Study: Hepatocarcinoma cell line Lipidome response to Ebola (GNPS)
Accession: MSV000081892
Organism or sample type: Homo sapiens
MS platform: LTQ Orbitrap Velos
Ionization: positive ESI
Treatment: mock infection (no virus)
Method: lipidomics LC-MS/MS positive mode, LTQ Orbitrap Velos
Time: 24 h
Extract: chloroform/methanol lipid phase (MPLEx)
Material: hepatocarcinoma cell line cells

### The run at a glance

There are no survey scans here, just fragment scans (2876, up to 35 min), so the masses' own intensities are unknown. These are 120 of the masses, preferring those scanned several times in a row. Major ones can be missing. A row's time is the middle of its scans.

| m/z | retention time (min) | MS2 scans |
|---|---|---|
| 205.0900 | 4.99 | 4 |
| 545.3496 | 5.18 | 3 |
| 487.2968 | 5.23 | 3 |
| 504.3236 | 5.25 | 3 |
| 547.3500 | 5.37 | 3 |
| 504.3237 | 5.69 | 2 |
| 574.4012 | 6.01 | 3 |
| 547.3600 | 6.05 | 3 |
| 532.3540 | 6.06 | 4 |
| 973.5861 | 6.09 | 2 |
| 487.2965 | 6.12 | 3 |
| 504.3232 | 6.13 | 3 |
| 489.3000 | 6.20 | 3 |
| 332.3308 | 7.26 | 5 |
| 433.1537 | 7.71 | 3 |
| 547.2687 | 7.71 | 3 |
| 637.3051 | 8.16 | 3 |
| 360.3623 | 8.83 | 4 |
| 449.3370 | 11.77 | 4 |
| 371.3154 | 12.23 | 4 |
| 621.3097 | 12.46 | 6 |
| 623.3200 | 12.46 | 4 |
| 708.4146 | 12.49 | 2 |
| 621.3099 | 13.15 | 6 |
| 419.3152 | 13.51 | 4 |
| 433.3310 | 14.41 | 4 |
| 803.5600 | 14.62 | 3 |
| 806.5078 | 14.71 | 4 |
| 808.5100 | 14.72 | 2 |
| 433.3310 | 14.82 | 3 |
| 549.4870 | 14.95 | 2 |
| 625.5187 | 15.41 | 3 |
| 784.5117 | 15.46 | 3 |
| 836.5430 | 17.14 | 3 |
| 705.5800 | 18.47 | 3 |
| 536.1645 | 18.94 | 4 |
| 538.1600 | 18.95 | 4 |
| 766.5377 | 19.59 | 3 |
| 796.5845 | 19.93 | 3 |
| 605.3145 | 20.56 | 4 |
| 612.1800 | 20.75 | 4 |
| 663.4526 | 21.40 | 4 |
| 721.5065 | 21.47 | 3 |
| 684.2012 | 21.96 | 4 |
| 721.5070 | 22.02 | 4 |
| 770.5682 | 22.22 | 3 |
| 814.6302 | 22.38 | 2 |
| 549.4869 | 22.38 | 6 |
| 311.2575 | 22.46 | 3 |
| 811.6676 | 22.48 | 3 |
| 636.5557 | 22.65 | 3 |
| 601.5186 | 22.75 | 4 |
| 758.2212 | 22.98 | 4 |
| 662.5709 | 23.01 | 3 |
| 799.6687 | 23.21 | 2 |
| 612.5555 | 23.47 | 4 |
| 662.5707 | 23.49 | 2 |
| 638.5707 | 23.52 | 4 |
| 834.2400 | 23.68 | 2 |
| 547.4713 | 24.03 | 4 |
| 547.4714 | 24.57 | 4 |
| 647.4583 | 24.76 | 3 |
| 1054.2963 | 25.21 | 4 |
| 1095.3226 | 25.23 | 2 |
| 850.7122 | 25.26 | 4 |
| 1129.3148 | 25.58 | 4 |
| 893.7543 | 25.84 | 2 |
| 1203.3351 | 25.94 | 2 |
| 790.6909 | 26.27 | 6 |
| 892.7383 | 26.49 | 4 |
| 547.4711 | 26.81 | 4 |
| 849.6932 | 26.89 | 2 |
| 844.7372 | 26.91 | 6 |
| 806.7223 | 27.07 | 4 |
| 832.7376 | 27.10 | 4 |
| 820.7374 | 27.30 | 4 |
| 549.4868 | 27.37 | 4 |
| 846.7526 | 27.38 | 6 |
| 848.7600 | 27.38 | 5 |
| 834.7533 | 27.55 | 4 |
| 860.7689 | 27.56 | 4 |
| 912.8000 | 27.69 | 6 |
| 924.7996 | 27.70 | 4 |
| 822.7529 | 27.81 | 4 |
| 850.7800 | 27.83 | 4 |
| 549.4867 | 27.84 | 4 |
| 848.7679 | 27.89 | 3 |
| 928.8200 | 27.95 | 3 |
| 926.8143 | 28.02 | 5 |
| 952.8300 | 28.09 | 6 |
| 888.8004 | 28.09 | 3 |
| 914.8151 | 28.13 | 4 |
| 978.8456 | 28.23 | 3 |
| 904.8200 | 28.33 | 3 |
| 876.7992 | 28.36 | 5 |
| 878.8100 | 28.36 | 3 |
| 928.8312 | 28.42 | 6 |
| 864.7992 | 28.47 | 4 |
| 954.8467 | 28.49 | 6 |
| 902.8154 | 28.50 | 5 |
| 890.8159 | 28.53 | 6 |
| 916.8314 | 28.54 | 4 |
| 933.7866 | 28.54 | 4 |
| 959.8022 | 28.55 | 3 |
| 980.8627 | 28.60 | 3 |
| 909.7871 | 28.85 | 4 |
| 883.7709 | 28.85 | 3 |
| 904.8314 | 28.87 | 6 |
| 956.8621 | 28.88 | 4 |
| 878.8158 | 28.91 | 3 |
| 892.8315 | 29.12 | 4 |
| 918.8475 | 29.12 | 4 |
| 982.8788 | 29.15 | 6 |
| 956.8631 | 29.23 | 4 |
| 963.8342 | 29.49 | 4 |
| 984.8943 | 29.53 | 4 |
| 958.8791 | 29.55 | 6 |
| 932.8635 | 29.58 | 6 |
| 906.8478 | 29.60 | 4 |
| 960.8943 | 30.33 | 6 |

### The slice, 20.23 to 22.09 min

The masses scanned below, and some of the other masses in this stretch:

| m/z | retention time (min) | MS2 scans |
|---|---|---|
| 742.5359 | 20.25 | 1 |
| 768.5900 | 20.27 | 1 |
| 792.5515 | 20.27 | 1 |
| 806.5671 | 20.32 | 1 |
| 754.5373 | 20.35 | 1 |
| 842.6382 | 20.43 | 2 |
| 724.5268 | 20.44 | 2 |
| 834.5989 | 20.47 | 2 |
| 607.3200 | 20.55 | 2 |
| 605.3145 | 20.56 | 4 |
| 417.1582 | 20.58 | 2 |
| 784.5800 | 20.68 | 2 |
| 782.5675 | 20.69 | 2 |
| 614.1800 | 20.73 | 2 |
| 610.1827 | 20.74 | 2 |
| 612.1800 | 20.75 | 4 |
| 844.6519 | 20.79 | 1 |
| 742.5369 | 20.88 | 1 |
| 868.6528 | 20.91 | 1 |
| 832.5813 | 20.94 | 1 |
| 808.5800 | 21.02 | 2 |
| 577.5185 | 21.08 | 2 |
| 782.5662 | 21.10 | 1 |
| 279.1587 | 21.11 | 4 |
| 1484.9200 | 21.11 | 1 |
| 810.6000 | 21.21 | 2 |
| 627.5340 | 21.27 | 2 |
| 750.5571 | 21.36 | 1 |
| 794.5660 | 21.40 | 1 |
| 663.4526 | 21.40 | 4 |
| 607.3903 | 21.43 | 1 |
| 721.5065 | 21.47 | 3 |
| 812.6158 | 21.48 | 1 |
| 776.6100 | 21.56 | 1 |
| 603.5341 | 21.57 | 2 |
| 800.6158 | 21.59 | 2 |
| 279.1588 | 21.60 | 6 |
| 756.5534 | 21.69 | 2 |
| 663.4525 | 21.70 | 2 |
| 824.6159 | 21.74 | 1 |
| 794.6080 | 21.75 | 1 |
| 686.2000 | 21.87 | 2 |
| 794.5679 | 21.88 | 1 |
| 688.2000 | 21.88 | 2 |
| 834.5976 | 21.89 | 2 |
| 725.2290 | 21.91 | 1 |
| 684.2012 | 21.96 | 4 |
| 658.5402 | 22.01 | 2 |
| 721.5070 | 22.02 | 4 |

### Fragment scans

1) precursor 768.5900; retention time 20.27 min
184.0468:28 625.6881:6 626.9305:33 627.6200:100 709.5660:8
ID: Tentative composition C44H83NO7P+.

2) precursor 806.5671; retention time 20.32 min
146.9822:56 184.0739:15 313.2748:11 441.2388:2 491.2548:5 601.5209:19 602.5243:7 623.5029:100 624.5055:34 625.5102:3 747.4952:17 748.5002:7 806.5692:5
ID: Tentative composition C44H82NNaO8P+. Likely class: Glycerophospholipids.
Peaks: 146.9822 C2H5NaO4P+; 313.2748 C19H37O3+; 491.2548 C25H41NaO6P+; 601.5209 C39H69O4+; 747.4952 C41H73NaO8P+ loss of C3H9N; 806.5692 C44H82NNaO8P+ precursor

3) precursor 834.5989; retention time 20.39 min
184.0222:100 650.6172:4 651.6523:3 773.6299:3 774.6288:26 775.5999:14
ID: Tentative composition C48H85NO8P+. A better scan would help confirm this.

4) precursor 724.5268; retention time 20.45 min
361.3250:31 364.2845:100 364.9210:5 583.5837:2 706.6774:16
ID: The ion is C41H75NO7P+. Likely class: Glycerophospholipids. A better scan would help confirm this.
Peaks: 364.2845 C22H38NO3+

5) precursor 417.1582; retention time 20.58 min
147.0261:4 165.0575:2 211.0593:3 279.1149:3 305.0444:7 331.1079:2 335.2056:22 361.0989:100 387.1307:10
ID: Tentative composition C22H26ClN2O4+. A better scan would help confirm this. Some main peaks are unassigned, so the spectrum may be mixed.

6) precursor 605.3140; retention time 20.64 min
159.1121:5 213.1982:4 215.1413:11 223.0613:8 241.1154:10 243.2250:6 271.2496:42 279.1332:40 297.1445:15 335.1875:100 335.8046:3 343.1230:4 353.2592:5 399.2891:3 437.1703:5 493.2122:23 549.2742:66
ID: The ion is C33H51O6P2+. A better scan would help confirm this.

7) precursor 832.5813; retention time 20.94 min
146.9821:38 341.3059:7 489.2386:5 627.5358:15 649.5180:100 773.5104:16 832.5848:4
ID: Tentatively the lipid PC 38:4 (C46H84NO8P, [M+Na]+).
Peaks: 146.9821 C2H5NaO4P+; 341.3059 C21H41O3+; 489.2386 C25H39NaO6P+; 773.5104 C43H75NaO8P+ loss of C3H9N; 832.5848 C46H84NNaO8P+ precursor

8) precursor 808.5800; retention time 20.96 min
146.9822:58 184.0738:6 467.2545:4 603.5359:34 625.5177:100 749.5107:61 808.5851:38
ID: Tentative composition C44H84NNaO8P+. Likely class: Glycerophospholipids.
Peaks: 146.9822 C2H5NaO4P+; 467.2545 C23H41NaO6P+; 603.5359 C39H71O4+; 749.5107 C41H75NaO8P+ loss of C3H9N; 808.5851 C44H84NNaO8P+ precursor

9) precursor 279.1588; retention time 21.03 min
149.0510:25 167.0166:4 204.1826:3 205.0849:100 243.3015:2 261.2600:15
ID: Tentative composition C16H23O4+.

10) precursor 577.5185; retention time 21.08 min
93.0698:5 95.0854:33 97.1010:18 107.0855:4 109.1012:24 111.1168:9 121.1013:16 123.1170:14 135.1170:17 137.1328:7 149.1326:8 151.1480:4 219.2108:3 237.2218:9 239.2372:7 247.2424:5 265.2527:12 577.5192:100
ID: The ion is C37H69O4+. Likely class: Glycerolipids.
Peaks: 93.0698 C7H9+; 95.0854 C7H11+; 97.1010 C7H13+; 107.0855 C8H11+; 109.1012 C8H13+; 111.1168 C8H15+; 121.1013 C9H13+; 123.1170 C9H15+; 135.1170 C10H15+; 137.1328 C10H17+; 149.1326 C11H17+; 151.1480 C11H19+; 219.2108 C16H27+; 237.2218 C16H29O+; 239.2372 C16H31O+; 247.2424 C18H31+; 265.2527 C18H33O+; 577.5192 C37H69O4+ precursor

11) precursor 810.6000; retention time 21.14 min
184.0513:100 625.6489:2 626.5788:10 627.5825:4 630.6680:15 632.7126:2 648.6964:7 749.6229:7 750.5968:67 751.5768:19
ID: Tentative composition C46H85NO8P+. A better scan would help confirm this.

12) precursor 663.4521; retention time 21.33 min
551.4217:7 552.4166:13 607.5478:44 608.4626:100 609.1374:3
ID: The ion is C42H64O4P+. A better scan would help confirm this. Some main peaks are unassigned, so the spectrum may be mixed.

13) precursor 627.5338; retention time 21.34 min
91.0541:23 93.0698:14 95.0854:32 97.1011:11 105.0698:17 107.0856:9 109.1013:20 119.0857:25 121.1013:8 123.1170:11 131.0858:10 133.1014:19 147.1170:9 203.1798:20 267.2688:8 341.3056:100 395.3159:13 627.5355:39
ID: Likely formula C41H72O5 ([M+H-H2O]+, ion C41H71O4+). Likely class: Glycerolipids.
Peaks: 91.0541 C7H7+; 93.0698 C7H9+; 95.0854 C7H11+; 97.1011 C7H13+; 105.0698 C8H9+; 107.0856 C8H11+; 109.1013 C8H13+; 119.0857 C9H11+; 121.1013 C9H13+; 123.1170 C9H15+; 131.0858 C10H11+; 133.1014 C10H13+; 147.1170 C11H15+; 203.1798 C15H23+; 267.2688 C18H35O+; 341.3056 C21H41O3+; 395.3159 C24H43O4+; 627.5355 C41H71O4+ precursor

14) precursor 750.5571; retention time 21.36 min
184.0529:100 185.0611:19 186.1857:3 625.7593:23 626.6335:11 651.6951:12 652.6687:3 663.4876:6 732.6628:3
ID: Candidate ion formulas, none certain: C47H77NO4P+ 0.09.

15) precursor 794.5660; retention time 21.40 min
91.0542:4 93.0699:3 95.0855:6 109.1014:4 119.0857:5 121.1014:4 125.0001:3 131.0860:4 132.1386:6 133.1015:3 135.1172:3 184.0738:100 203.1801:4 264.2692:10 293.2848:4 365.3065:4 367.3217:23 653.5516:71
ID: The ion is C45H81NO8P+. Likely class: Glycerophospholipids.
Peaks: 95.0855 C7H11+; 109.1014 C8H13+; 119.0857 C9H11+; 132.1386 C7H18NO+; 184.0738 C5H15NO4P+; 203.1801 C15H23+; 264.2692 C18H34N+; 367.3217 C23H43O3+; 653.5516 C43H73O4+

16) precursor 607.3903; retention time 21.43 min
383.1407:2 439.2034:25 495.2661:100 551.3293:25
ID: Likely formula C38H55O4P ([M+H]+, ion C38H56O4P+). Likely class: Organic phosphoric acids and derivatives.
Possible structures for C38H55O4P [M+H]+ (probability): CC(C)(C)c1ccc(OP(=O)(Oc2ccc(C(C)(C)C)cc2C(C)(C)C)Oc2ccc(C(C)(C)C)cc2C(C)(C)C)cc1 (in silico), p=16%; (2-tert-butylphenyl) bis(2,4-ditert-butylphenyl) phosphate, CC(C)(C)c1ccc(OP(=O)(Oc2ccccc2C(C)(C)C)Oc2ccc(C(C)(C)C)cc2C(C)(C)C)c(C(C)(C)C)c1, p=4%; none of these, p=80%
Peaks: 439.2034 C26H32O4P+; 495.2661 C30H40O4P+; 551.3293 C34H48O4P+ loss of C4H8

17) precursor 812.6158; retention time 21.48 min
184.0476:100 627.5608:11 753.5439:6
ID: Tentative composition C46H87NO8P+. A better scan would help confirm this. Some main peaks are unassigned, so the spectrum may be mixed.

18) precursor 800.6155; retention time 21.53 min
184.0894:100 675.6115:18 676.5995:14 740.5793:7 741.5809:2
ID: Tentative composition C45H87NO8P+. A better scan would help confirm this.
Peaks: 676.5995 C39H83NO5P+

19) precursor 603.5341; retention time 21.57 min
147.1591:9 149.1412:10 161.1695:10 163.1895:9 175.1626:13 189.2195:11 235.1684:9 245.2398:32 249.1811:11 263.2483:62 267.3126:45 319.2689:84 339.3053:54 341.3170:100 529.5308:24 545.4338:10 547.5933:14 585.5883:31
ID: Tentative composition C39H71O4+.

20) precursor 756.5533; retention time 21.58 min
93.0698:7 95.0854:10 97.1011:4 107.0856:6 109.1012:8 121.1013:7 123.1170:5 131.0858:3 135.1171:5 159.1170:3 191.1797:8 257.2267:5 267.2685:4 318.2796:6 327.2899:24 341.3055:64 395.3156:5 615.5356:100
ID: [M+H]+ of PE 37:3, C42H78NO8P (rule-based lipid annotation).
Peaks: 93.0698 C7H9+; 95.0854 C7H11+; 107.0856 C8H11+; 109.1012 C8H13+; 121.1013 C9H13+; 123.1170 C9H15+; 135.1171 C10H15+; 191.1797 C14H23+; 257.2267 C19H29+; 318.2796 C21H36NO+; 327.2899 C20H39O3+; 341.3055 C21H41O3+; 395.3156 C24H43O4+; 615.5356 C40H71O4+

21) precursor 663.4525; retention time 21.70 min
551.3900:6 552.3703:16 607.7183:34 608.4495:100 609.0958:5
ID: The ion is C42H64O4P+. A better scan would help confirm this. Some main peaks are unassigned, so the spectrum may be mixed.

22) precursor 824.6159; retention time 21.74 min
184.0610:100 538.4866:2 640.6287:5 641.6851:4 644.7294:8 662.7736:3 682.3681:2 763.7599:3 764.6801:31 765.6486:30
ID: Tentative composition C47H87NO8P+.
Peaks: 184.0610 C8H10NO4+

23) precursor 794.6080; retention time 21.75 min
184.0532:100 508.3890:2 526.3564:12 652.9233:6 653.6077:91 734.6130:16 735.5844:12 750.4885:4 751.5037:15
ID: Tentatively the lipid PC 38:3 (C46H86NO8P, [M+H-H2O]+).

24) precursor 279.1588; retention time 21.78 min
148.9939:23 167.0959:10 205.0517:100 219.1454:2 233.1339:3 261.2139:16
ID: The ion is C16H23O4+. A better scan would help confirm this. Some main peaks are unassigned, so the spectrum may be mixed.

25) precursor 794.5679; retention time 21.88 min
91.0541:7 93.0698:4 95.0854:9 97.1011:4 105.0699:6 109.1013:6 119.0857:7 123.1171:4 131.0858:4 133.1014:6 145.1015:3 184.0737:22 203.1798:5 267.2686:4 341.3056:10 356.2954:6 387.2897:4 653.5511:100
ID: The ion is C45H81NO8P+. Likely class: Glycerophospholipids.
Peaks: 91.0541 C7H7+; 93.0698 C7H9+; 95.0854 C7H11+; 97.1011 C7H13+; 105.0699 C8H9+; 109.1013 C8H13+; 119.0857 C9H11+; 131.0858 C10H11+; 133.1014 C10H13+; 184.0737 C5H15NO4P+; 203.1798 C15H23+; 267.2686 C18H35O+; 341.3056 C21H41O3+; 356.2954 C24H38NO+; 387.2897 C25H39O3+; 653.5511 C43H73O4+

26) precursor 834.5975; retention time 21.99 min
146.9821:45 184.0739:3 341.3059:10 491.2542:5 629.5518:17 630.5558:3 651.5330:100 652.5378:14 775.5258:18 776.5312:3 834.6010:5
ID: Tentative composition C46H86NNaO8P+. Likely class: Glycerophospholipids.
Peaks: 146.9821 C2H5NaO4P+; 341.3059 C21H41O3+; 491.2542 C25H41NaO6P+; 629.5518 C41H73O4+; 775.5258 C43H77NaO8P+ loss of C3H9N; 834.6010 C46H86NNaO8P+ precursor

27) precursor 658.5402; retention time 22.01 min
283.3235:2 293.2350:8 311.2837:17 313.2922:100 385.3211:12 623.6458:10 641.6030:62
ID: Tentative composition C41H72NO5+. A better scan would help confirm this. Some main peaks are unassigned, so the spectrum may be mixed.

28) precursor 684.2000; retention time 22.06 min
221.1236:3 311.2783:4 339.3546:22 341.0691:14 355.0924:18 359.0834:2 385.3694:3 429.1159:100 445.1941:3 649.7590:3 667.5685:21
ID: Reads as siloxane background ion. A better scan would help confirm this.

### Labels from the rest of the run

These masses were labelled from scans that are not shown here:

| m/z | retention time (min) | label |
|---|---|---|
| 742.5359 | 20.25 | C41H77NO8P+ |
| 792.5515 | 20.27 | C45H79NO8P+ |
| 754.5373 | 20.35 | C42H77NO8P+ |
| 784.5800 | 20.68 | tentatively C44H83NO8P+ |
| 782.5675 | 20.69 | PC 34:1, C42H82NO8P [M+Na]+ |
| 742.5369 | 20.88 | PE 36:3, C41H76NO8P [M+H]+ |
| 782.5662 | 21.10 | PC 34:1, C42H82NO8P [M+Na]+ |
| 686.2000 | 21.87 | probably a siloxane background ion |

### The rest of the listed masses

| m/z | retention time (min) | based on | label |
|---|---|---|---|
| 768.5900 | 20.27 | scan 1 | tentatively C44H83NO7P+ |
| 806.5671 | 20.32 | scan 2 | tentatively C44H82NNaO8P+ |
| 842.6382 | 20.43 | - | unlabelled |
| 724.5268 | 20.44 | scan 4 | probably C41H75NO7P+ |
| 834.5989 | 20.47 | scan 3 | tentatively C48H85NO8P+ |
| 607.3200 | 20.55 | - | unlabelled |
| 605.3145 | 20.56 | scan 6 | probably C33H51O6P2+ |
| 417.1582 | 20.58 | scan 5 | tentatively C22H26ClN2O4+ (the spectrum may be mixed) |
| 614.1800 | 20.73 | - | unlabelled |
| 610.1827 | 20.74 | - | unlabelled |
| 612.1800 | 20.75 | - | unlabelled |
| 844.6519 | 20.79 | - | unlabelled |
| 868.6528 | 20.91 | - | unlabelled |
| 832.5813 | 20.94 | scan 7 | tentatively PC 38:4, C46H84NO8P [M+Na]+ |
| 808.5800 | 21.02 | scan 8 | tentatively C44H84NNaO8P+ |
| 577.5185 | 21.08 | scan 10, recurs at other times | C37H69O4+ (perhaps background, or a peak's tail) |
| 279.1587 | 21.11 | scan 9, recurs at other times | tentatively C16H23O4+ (perhaps background, or a peak's tail) |
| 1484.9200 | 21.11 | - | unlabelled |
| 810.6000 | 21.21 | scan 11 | tentatively C46H85NO8P+ |
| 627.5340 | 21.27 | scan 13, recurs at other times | probably C41H72O5 [M+H-H2O]+ (perhaps background, or a peak's tail) |
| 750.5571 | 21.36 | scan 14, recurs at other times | unlabelled (perhaps background, or a peak's tail) |
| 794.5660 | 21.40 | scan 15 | C45H81NO8P+ |
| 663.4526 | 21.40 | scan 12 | probably C42H64O4P+ (the spectrum may be mixed) |
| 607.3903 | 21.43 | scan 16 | probably C38H55O4P [M+H]+ |
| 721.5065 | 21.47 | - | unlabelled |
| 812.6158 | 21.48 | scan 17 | tentatively C46H87NO8P+ (the spectrum may be mixed) |
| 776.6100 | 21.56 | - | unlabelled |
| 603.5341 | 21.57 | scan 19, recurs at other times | tentatively C39H71O4+ (perhaps background, or a peak's tail) |
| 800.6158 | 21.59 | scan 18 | tentatively C45H87NO8P+ |
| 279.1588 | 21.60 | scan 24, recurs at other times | probably C16H23O4+ (the spectrum may be mixed) (perhaps background, or a peak's tail) |
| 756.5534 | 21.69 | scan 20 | PE 37:3, C42H78NO8P [M+H]+ |
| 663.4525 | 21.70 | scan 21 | probably C42H64O4P+ (the spectrum may be mixed) |
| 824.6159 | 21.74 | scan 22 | tentatively C47H87NO8P+ |
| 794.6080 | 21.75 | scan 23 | tentatively PC 38:3, C46H86NO8P [M+H-H2O]+ |
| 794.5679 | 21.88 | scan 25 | C45H81NO8P+ |
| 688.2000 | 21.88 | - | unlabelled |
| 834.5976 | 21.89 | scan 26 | tentatively C46H86NNaO8P+ |
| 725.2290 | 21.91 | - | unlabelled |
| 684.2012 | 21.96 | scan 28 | probably a siloxane background ion |
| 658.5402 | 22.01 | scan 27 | tentatively C41H72NO5+ (the spectrum may be mixed) |
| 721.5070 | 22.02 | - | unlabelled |